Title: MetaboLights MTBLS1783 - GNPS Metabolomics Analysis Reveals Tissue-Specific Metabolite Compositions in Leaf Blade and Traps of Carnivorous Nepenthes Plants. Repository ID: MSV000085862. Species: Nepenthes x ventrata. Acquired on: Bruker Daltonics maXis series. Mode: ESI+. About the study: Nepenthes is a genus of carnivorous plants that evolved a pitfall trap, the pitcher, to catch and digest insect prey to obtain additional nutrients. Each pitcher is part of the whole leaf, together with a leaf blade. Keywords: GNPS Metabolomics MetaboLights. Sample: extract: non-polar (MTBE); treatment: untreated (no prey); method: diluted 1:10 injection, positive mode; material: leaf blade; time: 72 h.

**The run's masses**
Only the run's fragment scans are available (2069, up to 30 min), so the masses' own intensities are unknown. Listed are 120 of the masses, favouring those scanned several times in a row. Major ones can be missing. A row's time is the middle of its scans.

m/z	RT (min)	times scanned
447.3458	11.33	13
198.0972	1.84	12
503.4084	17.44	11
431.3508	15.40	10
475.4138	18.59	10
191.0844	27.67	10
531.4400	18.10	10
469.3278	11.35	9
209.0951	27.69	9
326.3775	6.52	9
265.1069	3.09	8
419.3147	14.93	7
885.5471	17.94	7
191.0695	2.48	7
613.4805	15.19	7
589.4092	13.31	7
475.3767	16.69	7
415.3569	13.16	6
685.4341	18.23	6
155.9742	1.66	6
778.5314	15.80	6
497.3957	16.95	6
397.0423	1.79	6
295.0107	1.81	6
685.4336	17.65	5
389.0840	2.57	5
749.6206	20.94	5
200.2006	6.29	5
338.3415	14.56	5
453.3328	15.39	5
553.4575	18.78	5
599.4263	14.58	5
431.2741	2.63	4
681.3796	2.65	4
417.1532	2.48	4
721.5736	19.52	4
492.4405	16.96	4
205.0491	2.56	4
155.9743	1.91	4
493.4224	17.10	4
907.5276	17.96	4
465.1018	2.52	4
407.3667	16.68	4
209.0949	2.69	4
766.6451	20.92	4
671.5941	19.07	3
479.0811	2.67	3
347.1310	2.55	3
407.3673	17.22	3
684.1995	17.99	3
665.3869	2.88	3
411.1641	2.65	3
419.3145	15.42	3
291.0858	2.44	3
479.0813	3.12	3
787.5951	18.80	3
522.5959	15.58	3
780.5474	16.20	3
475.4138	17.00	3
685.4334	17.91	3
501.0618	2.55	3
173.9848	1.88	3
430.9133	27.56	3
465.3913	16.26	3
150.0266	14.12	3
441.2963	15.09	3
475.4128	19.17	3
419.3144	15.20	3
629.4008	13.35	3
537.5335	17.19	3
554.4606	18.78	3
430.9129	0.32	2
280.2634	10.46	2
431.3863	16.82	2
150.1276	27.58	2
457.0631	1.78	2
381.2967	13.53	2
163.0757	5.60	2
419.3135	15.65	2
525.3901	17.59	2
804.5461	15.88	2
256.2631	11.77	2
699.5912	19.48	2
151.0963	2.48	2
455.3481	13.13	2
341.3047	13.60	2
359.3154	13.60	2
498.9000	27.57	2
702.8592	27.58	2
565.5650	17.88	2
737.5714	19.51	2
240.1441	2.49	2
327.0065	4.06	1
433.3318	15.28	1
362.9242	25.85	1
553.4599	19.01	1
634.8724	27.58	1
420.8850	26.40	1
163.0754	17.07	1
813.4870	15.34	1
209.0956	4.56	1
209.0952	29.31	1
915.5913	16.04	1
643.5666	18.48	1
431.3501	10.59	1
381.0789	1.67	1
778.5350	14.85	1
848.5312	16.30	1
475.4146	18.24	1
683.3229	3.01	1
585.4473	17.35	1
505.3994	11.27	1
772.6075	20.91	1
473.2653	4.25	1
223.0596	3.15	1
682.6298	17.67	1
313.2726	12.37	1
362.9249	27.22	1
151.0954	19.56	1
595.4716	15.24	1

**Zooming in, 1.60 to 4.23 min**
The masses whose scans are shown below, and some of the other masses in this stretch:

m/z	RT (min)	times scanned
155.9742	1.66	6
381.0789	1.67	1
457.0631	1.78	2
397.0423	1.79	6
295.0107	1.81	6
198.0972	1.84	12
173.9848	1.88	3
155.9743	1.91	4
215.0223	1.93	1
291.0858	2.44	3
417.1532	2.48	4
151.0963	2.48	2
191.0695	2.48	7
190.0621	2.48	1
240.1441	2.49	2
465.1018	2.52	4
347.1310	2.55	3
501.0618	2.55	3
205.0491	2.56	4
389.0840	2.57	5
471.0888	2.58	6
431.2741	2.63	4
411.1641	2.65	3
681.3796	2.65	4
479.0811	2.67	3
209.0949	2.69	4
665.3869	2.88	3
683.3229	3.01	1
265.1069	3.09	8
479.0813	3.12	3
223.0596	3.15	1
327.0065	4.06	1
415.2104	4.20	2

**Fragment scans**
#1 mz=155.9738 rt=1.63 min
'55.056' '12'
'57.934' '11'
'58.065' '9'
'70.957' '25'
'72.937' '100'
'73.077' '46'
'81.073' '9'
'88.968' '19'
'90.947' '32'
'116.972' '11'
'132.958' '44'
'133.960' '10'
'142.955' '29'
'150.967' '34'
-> Likely inorganic or metal-containing ion. (p = 0.80)

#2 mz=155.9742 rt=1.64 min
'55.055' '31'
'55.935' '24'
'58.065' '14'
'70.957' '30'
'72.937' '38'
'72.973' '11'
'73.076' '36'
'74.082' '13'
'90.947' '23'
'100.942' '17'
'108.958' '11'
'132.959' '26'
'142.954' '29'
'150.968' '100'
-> Likely inorganic or metal-containing ion. (p = 0.80)

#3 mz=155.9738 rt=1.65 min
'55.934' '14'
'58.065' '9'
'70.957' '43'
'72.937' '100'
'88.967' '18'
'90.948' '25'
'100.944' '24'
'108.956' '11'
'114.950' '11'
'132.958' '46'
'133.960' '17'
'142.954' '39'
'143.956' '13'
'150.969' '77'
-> Likely inorganic or metal-containing ion. (p = 0.80)

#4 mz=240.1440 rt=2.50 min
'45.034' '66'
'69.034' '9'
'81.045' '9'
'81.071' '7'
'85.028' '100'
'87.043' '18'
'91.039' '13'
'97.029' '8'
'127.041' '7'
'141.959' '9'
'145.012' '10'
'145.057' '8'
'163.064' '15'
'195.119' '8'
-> C9H22NO6+; most likely C9H18O6 as [M+NH4]+. No structure assigned. (p = 0.91). Likely class: Organooxygen compounds. This scan alone may not settle the call.
Fragment ions: 97.029 C5H5O2+; 91.039 C3H7O3+; 87.043 C4H7O2+; 85.028 C4H5O2+; 69.034 C4H5O+; 45.034 C2H5O+
Candidates for C9H18O6 [M+NH4]+, with the chance of each: 2-(hydroxymethyl)-6-propan-2-yloxyoxane-3,4,5-triol, CC(C)OC1OC(CO)C(O)C(O)C1O, p=0.30; 2-(hydroxymethyl)-6-propoxyoxane-3,4,5-triol, CCCOC1OC(CO)C(O)C(O)C1O, p=0.20; none of these, p=0.50

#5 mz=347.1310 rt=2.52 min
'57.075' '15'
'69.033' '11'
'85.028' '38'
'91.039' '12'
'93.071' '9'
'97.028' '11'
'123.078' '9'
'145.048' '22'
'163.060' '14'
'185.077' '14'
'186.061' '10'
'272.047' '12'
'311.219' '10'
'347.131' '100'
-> Precursor loses C6H10O5 to 185.077. Low-mass fragments fit 91.039 C3H7O3+, 85.028 C4H5O2+. Formula: undetermined. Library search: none.

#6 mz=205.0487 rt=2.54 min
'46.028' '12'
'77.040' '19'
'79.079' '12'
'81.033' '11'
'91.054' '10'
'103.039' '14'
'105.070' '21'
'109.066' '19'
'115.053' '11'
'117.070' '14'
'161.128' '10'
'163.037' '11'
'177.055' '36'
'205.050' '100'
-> Ion formula C11H9O4+; adduct and structure open.

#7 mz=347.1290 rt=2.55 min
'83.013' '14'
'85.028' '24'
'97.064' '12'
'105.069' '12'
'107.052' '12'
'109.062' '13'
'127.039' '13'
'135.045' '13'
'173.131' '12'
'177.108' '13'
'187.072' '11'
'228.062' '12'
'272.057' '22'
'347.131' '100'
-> Low-mass fragments fit 127.039 C6H7O3+, 105.069 C8H9+, 85.028 C4H5O2+, 83.013 C4H3O2+. Formula: undetermined. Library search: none.

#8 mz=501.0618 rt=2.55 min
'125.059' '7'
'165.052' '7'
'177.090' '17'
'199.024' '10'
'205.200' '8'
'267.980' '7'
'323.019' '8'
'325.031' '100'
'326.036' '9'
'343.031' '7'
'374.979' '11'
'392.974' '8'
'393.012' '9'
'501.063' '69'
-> Tentatively Quercetin-3-O-glucuronide, O=C(O)C1OC(Oc2c(-c3ccc(O)c(O)c3)oc3cc(O)cc(O)c3c2=O)C(O)C(O)C1O or a related isomer (C21H18O13, [M+Na]+). (p = 0.56).
Fragment ions: 501.063 C21H18NaO13+ precursor; 325.031 C15H10NaO7+; 199.024 C8H7O6+; 177.090 C11H13O2+; 165.052 C7H10NaO3+; 125.059 C7H9O2+
Candidates for C21H18O13 [M+Na]+, with the chance of each: Quercetin-3-O-glucuronide, O=C(O)C1OC(Oc2c(-c3ccc(O)c(O)c3)oc3cc(O)cc(O)c3c2=O)C(O)C(O)C1O, p=0.22; none of these, p=0.78

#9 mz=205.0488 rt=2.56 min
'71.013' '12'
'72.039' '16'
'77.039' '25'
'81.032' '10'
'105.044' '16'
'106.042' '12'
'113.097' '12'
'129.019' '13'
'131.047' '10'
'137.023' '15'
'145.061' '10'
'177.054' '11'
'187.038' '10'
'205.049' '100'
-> Ion formula C11H9O4+; adduct and structure open.

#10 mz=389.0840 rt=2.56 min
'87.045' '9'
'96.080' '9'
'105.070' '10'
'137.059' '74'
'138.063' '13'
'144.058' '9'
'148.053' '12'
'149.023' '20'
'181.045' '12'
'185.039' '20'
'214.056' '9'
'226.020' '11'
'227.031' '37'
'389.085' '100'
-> C17H18NaO9+; most likely C17H18O9 as [M+Na]+. No structure assigned. This scan alone may not settle the call. (p = 0.91).
Fragment ions: 389.085 C17H18NaO9+ precursor; 227.031 C11H8NaO4+; 149.023 C8H5O3+; 137.059 C8H9O2+; 105.070 C8H9+

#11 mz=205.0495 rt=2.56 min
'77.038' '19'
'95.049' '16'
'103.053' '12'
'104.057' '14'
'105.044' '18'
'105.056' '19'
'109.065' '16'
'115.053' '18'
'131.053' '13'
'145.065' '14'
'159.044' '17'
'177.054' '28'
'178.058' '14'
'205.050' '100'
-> Ion formula C11H9O4+; adduct and structure open.

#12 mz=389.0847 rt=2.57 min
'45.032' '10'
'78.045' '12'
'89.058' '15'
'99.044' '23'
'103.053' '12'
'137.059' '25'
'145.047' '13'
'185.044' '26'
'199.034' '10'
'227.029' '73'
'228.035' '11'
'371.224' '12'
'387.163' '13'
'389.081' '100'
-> Ion formula probably C17H18NaO9+.

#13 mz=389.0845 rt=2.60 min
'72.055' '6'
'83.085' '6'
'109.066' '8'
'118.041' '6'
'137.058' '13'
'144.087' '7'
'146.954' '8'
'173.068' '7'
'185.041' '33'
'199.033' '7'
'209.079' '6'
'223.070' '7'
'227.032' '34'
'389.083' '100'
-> C17H18NaO9+; most likely C17H18O9 as [M+Na]+. No structure assigned.

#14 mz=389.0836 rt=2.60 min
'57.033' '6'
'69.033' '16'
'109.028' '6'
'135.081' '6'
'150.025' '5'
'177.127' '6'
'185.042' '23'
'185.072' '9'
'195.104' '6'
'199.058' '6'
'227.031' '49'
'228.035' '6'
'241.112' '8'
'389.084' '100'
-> C17H18NaO9+; most likely C17H18O9 as [M+Na]+. No structure assigned. (p = 0.79).
Fragment ions: 389.084 C17H18NaO9+ precursor; 227.031 C11H8NaO4+; 199.058 C7H12NaO5+; 185.042 C6H10NaO5+; 109.028 C6H5O2+; 69.033 C4H5O+; 57.033 C3H5O+

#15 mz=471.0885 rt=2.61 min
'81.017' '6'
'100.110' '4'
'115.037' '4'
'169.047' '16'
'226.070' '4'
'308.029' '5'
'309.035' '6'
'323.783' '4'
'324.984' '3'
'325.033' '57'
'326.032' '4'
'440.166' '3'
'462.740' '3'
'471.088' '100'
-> Tentatively quercitrin, CC1OC(Oc2c(-c3ccc(O)c(O)c3)oc3cc(O)cc(O)c3c2=O)C(O)C(O)C1O or a related isomer (C21H20O11, [M+Na]+). (p = 0.60). Likely class: Flavonoids.
Fragment ions: 471.088 C21H20NaO11+ precursor; 309.035 C15H10NaO6+; 169.047 C6H10NaO4+; 115.037 C3H8NaO3+
Candidates for C21H20O11 [M+Na]+, with the chance of each: quercitrin, CC1OC(Oc2c(-c3ccc(O)c(O)c3)oc3cc(O)cc(O)c3c2=O)C(O)C(O)C1O, p=0.39; quercetin 3-O-rhamnofuranoside, CC(O)C1OC(Oc2c(-c3ccc(O)c(O)c3)oc3cc(O)cc(O)c3c2=O)C(O)C1O, p=0.06; none of these, p=0.55

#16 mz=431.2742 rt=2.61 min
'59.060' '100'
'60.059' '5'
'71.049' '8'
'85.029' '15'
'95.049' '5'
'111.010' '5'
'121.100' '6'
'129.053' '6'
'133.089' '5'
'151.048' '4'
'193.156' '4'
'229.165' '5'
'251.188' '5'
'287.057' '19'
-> Low-mass fragments fit 121.100 C9H13+, 85.029 C4H5O2+, 59.060 C2H7N2+. Formula: undetermined. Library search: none.

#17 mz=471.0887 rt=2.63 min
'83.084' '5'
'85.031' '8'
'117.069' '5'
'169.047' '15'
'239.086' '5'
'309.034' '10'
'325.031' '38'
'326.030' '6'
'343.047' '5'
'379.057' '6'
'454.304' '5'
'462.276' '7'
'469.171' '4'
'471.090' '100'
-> Tentatively quercitrin, CC1OC(Oc2c(-c3ccc(O)c(O)c3)oc3cc(O)cc(O)c3c2=O)C(O)C(O)C1O or a related isomer (C21H20O11, [M+Na]+).

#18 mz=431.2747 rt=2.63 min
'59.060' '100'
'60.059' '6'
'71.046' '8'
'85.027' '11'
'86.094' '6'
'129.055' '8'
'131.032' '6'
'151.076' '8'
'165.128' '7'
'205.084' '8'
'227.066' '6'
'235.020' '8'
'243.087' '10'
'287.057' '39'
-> Low-mass fragments fit 165.128 C11H17O+, 151.076 C9H11O2+, 129.055 C6H9O3+, 85.027 C4H5O2+, 59.060 C2H7N2+. Formula: undetermined. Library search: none.

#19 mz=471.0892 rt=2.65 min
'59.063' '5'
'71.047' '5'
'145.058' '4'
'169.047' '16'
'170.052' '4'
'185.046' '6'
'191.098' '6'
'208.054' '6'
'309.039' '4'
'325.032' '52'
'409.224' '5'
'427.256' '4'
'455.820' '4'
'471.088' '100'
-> Tentatively quercitrin, CC1OC(Oc2c(-c3ccc(O)c(O)c3)oc3cc(O)cc(O)c3c2=O)C(O)C(O)C1O or a related isomer (C21H20O11, [M+Na]+). (p = 0.60). Likely class: Flavonoids.
Fragment ions: 471.088 C21H20NaO11+ precursor; 325.032 C15H10NaO7+; 309.039 C17H9O6+; 169.047 C6H10NaO4+
Candidates for C21H20O11 [M+Na]+, with the chance of each: quercitrin, CC1OC(Oc2c(-c3ccc(O)c(O)c3)oc3cc(O)cc(O)c3c2=O)C(O)C(O)C1O, p=0.39; quercetin 3-O-rhamnofuranoside, CC(O)C1OC(Oc2c(-c3ccc(O)c(O)c3)oc3cc(O)cc(O)c3c2=O)C(O)C1O, p=0.05; none of these, p=0.56

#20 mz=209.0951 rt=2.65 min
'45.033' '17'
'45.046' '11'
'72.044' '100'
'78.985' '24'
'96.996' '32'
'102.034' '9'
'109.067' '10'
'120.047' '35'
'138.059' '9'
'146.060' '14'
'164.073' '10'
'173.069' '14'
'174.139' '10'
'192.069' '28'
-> C7H17N2O3S+; most likely C7H16N2O3S as [M+H]+. No structure assigned. (p = 0.74).
Fragment ions: 192.069 C7H14NO3S+ loss of NH3; 164.073 C6H14NO2S+ loss of CH3NO; 138.059 C4H12NO2S+ loss of C3H5NO; 120.047 C4H10NOS+ loss of C3H7NO2; 102.034 C7H4N+; 96.996 CH5O3S+; 78.985 CH3O2S+; 72.044 C3H6NO+; 45.033 C2H5O+

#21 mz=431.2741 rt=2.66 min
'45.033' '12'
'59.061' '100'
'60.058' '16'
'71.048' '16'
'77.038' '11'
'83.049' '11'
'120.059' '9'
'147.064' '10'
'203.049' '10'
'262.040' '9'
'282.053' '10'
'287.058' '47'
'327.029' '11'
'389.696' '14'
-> Low-mass fragments fit 77.038 C6H5+, 59.061 C2H7N2+, 45.033 C2H5O+. Formula: undetermined. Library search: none.

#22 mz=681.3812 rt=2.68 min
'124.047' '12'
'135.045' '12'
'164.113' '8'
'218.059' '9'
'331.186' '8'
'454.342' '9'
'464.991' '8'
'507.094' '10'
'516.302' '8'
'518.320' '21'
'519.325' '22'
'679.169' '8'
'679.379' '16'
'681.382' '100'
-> Ion formula probably C34H58NaO12+. This scan alone may not settle the call.

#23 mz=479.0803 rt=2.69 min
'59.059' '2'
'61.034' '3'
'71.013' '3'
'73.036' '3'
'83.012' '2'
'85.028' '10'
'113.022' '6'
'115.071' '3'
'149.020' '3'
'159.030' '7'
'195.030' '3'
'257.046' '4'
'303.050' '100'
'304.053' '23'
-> Tentatively Quercetin-3-O-glucuronide, O=C(O)C1OC(Oc2c(-c3ccc(O)c(O)c3)oc3cc(O)cc(O)c3c2=O)C(O)C(O)C1O or a related isomer (C21H18O13, [M+H]+). (p = 0.65). Likely class: Flavonoids. This scan alone may not settle the call.
Fragment ions: 303.050 C15H11O7+; 85.028 C4H5O2+

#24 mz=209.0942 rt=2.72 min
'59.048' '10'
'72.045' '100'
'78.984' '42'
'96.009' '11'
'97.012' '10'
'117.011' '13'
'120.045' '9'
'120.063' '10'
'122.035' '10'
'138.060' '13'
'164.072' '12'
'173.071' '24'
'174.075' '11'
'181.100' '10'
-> Ion formula probably C7H17N2O3S+. This scan alone may not settle the call. (p = 0.81).
Fragment ions: 181.100 C6H17N2O2S+ loss of CO; 78.984 CH3O2S+; 72.045 C3H6NO+; 59.048 C3H7O+

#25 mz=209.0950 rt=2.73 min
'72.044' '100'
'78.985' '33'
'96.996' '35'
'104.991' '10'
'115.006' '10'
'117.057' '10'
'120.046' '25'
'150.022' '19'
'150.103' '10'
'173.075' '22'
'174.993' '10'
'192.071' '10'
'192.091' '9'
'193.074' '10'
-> C7H17N2O3S+; most likely C7H16N2O3S as [M+H]+. No structure assigned. (p = 0.74).
Fragment ions: 173.075 C7H13N2OS+ loss of 2 H2O; 150.022 C4H8NO3S+ loss of C3H9N; 78.985 CH3O2S+; 72.044 C3H6NO+

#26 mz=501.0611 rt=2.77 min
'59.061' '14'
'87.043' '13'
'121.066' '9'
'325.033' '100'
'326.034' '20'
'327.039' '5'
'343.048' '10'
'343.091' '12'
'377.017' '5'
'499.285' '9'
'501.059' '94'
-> Ion formula probably C21H18NaO13+. This scan alone may not settle the call. (p = 0.74).
Fragment ions: 501.059 C21H18NaO13+ precursor; 87.043 C4H7O2+

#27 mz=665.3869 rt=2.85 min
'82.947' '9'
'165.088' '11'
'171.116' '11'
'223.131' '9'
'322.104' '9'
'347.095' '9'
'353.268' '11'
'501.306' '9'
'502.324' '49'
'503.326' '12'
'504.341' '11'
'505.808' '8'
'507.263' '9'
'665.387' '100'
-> Ion formula probably C34H58NaO11+. (p = 0.54).
Fragment ions: 665.387 C34H58NaO11+ precursor; 502.324 C28H47NaO6+•; 501.306 C26H45O9+; 353.268 C21H37O4+; 322.104 C16H18O7+•; 223.131 C11H20NaO3+; 171.116 C13H15+; 165.088 C8H14NaO2+

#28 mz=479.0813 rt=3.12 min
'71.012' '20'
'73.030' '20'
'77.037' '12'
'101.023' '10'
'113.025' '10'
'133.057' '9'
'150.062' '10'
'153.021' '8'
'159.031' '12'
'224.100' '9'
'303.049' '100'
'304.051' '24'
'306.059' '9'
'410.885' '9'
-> Tentatively Quercetin-3-O-glucuronide, O=C(O)C1OC(Oc2c(-c3ccc(O)c(O)c3)oc3cc(O)cc(O)c3c2=O)C(O)C(O)C1O or a related isomer (C21H18O13, [M+H]+). (p = 0.60). Likely class: Flavonoids.
Fragment ions: 303.049 C15H11O7+; 101.023 C4H5O3+; 71.012 C3H3O2+
Candidates for C21H18O13 [M+H]+, with the chance of each: Quercetin-3-O-glucuronide, O=C(O)C1OC(Oc2c(-c3ccc(O)c(O)c3)oc3cc(O)cc(O)c3c2=O)C(O)C(O)C1O, p=0.29; none of these, p=0.71

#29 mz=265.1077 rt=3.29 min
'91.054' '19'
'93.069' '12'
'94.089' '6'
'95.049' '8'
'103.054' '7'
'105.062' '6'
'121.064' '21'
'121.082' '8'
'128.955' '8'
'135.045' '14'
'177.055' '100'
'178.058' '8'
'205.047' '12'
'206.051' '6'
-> C14H17O5+; most likely C14H16O5 as [M+H]+. No structure assigned. (p = 0.86).
Fragment ions: 177.055 C10H9O3+ loss of C4H8O2; 121.064 C8H9O+; 103.054 C8H7+; 95.049 C6H7O+; 93.069 C7H9+; 91.054 C7H7+

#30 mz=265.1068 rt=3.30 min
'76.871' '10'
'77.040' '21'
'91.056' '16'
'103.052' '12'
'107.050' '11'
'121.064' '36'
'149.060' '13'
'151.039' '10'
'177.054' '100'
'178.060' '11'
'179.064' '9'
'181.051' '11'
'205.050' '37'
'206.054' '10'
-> Ion formula probably C14H17O5+. This ion alone may not settle the call. (p = 0.55).
Fragment ions: 205.050 C11H9O4+ loss of C3H8O; 177.054 C10H9O3+ loss of C4H8O2; 151.039 C8H7O3+; 121.064 C8H9O+; 107.050 C7H7O+

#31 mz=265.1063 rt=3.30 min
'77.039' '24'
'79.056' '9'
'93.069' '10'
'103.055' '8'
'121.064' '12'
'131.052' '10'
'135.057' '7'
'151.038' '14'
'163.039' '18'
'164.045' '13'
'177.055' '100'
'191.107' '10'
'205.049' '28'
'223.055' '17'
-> C14H17O5+; most likely C14H16O5 as [M+H]+. No structure assigned. (p = 0.86).
Fragment ions: 205.049 C11H9O4+ loss of C3H8O; 191.107 C12H15O2+ loss of C2H2O3; 177.055 C10H9O3+ loss of C4H8O2; 163.039 C9H7O3+; 151.038 C8H7O3+; 121.064 C8H9O+; 103.055 C8H7+; 77.039 C6H5+

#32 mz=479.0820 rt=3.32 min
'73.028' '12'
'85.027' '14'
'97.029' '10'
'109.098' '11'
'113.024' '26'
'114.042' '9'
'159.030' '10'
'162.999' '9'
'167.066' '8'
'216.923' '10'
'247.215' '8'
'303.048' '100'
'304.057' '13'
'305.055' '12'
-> Tentatively Quercetin-3-O-glucuronide, O=C(O)C1OC(Oc2c(-c3ccc(O)c(O)c3)oc3cc(O)cc(O)c3c2=O)C(O)C(O)C1O or a related isomer (C21H18O13, [M+H]+). (p = 0.55). Likely class: Flavonoids. This scan alone may not settle the call.
Fragment ions: 304.057 C15H12O7+•; 303.048 C15H11O7+; 97.029 C5H5O2+; 85.027 C4H5O2+; 73.028 C3H5O2+
Candidates for C21H18O13 [M+H]+, with the chance of each: Quercetin-3-O-glucuronide, O=C(O)C1OC(Oc2c(-c3ccc(O)c(O)c3)oc3cc(O)cc(O)c3c2=O)C(O)C(O)C1O, p=0.35; none of these, p=0.65

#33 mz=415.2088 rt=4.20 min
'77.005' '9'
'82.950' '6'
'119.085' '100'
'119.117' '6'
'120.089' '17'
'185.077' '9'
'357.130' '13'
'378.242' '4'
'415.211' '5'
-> Ion formula probably C22H32NaO6+. (p = 0.74).
Fragment ions: 415.211 C22H32NaO6+ precursor; 357.130 C18H22NaO6+ loss of C4H10; 185.077 C7H14NaO4+; 119.085 C9H11+

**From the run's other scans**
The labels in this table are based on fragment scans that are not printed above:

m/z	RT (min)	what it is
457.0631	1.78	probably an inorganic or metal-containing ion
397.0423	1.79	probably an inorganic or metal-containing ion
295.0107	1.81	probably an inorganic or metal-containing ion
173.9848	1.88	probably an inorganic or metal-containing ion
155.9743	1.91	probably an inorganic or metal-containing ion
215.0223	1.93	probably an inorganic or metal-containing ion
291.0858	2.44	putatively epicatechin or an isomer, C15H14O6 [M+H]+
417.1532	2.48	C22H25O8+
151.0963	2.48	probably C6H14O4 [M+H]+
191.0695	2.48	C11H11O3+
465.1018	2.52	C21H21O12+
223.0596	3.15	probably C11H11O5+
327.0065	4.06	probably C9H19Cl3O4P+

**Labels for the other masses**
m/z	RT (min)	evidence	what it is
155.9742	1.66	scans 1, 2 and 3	probably an inorganic or metal-containing ion
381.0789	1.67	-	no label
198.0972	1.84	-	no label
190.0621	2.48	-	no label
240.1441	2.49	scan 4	probably C9H18O6 [M+NH4]+
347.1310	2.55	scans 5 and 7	no label
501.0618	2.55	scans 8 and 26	tentatively Quercetin-3-O-glucuronide or an isomer, C21H18O13 [M+Na]+
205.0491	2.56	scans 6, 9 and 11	probably C11H9O4+
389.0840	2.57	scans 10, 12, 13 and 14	probably C17H18O9 [M+Na]+
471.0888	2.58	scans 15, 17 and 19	tentatively quercitrin or an isomer, C21H20O11 [M+Na]+
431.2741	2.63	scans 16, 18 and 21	no label
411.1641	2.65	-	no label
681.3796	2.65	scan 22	tentatively C34H58NaO12+
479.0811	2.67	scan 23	tentatively Quercetin-3-O-glucuronide or an isomer, C21H18O13 [M+H]+
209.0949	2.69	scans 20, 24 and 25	probably C7H16N2O3S [M+H]+
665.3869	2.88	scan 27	tentatively C34H58NaO11+
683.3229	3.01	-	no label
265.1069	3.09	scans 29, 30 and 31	probably C14H16O5 [M+H]+
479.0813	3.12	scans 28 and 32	tentatively Quercetin-3-O-glucuronide or an isomer, C21H18O13 [M+H]+
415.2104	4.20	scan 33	tentatively C22H32NaO6+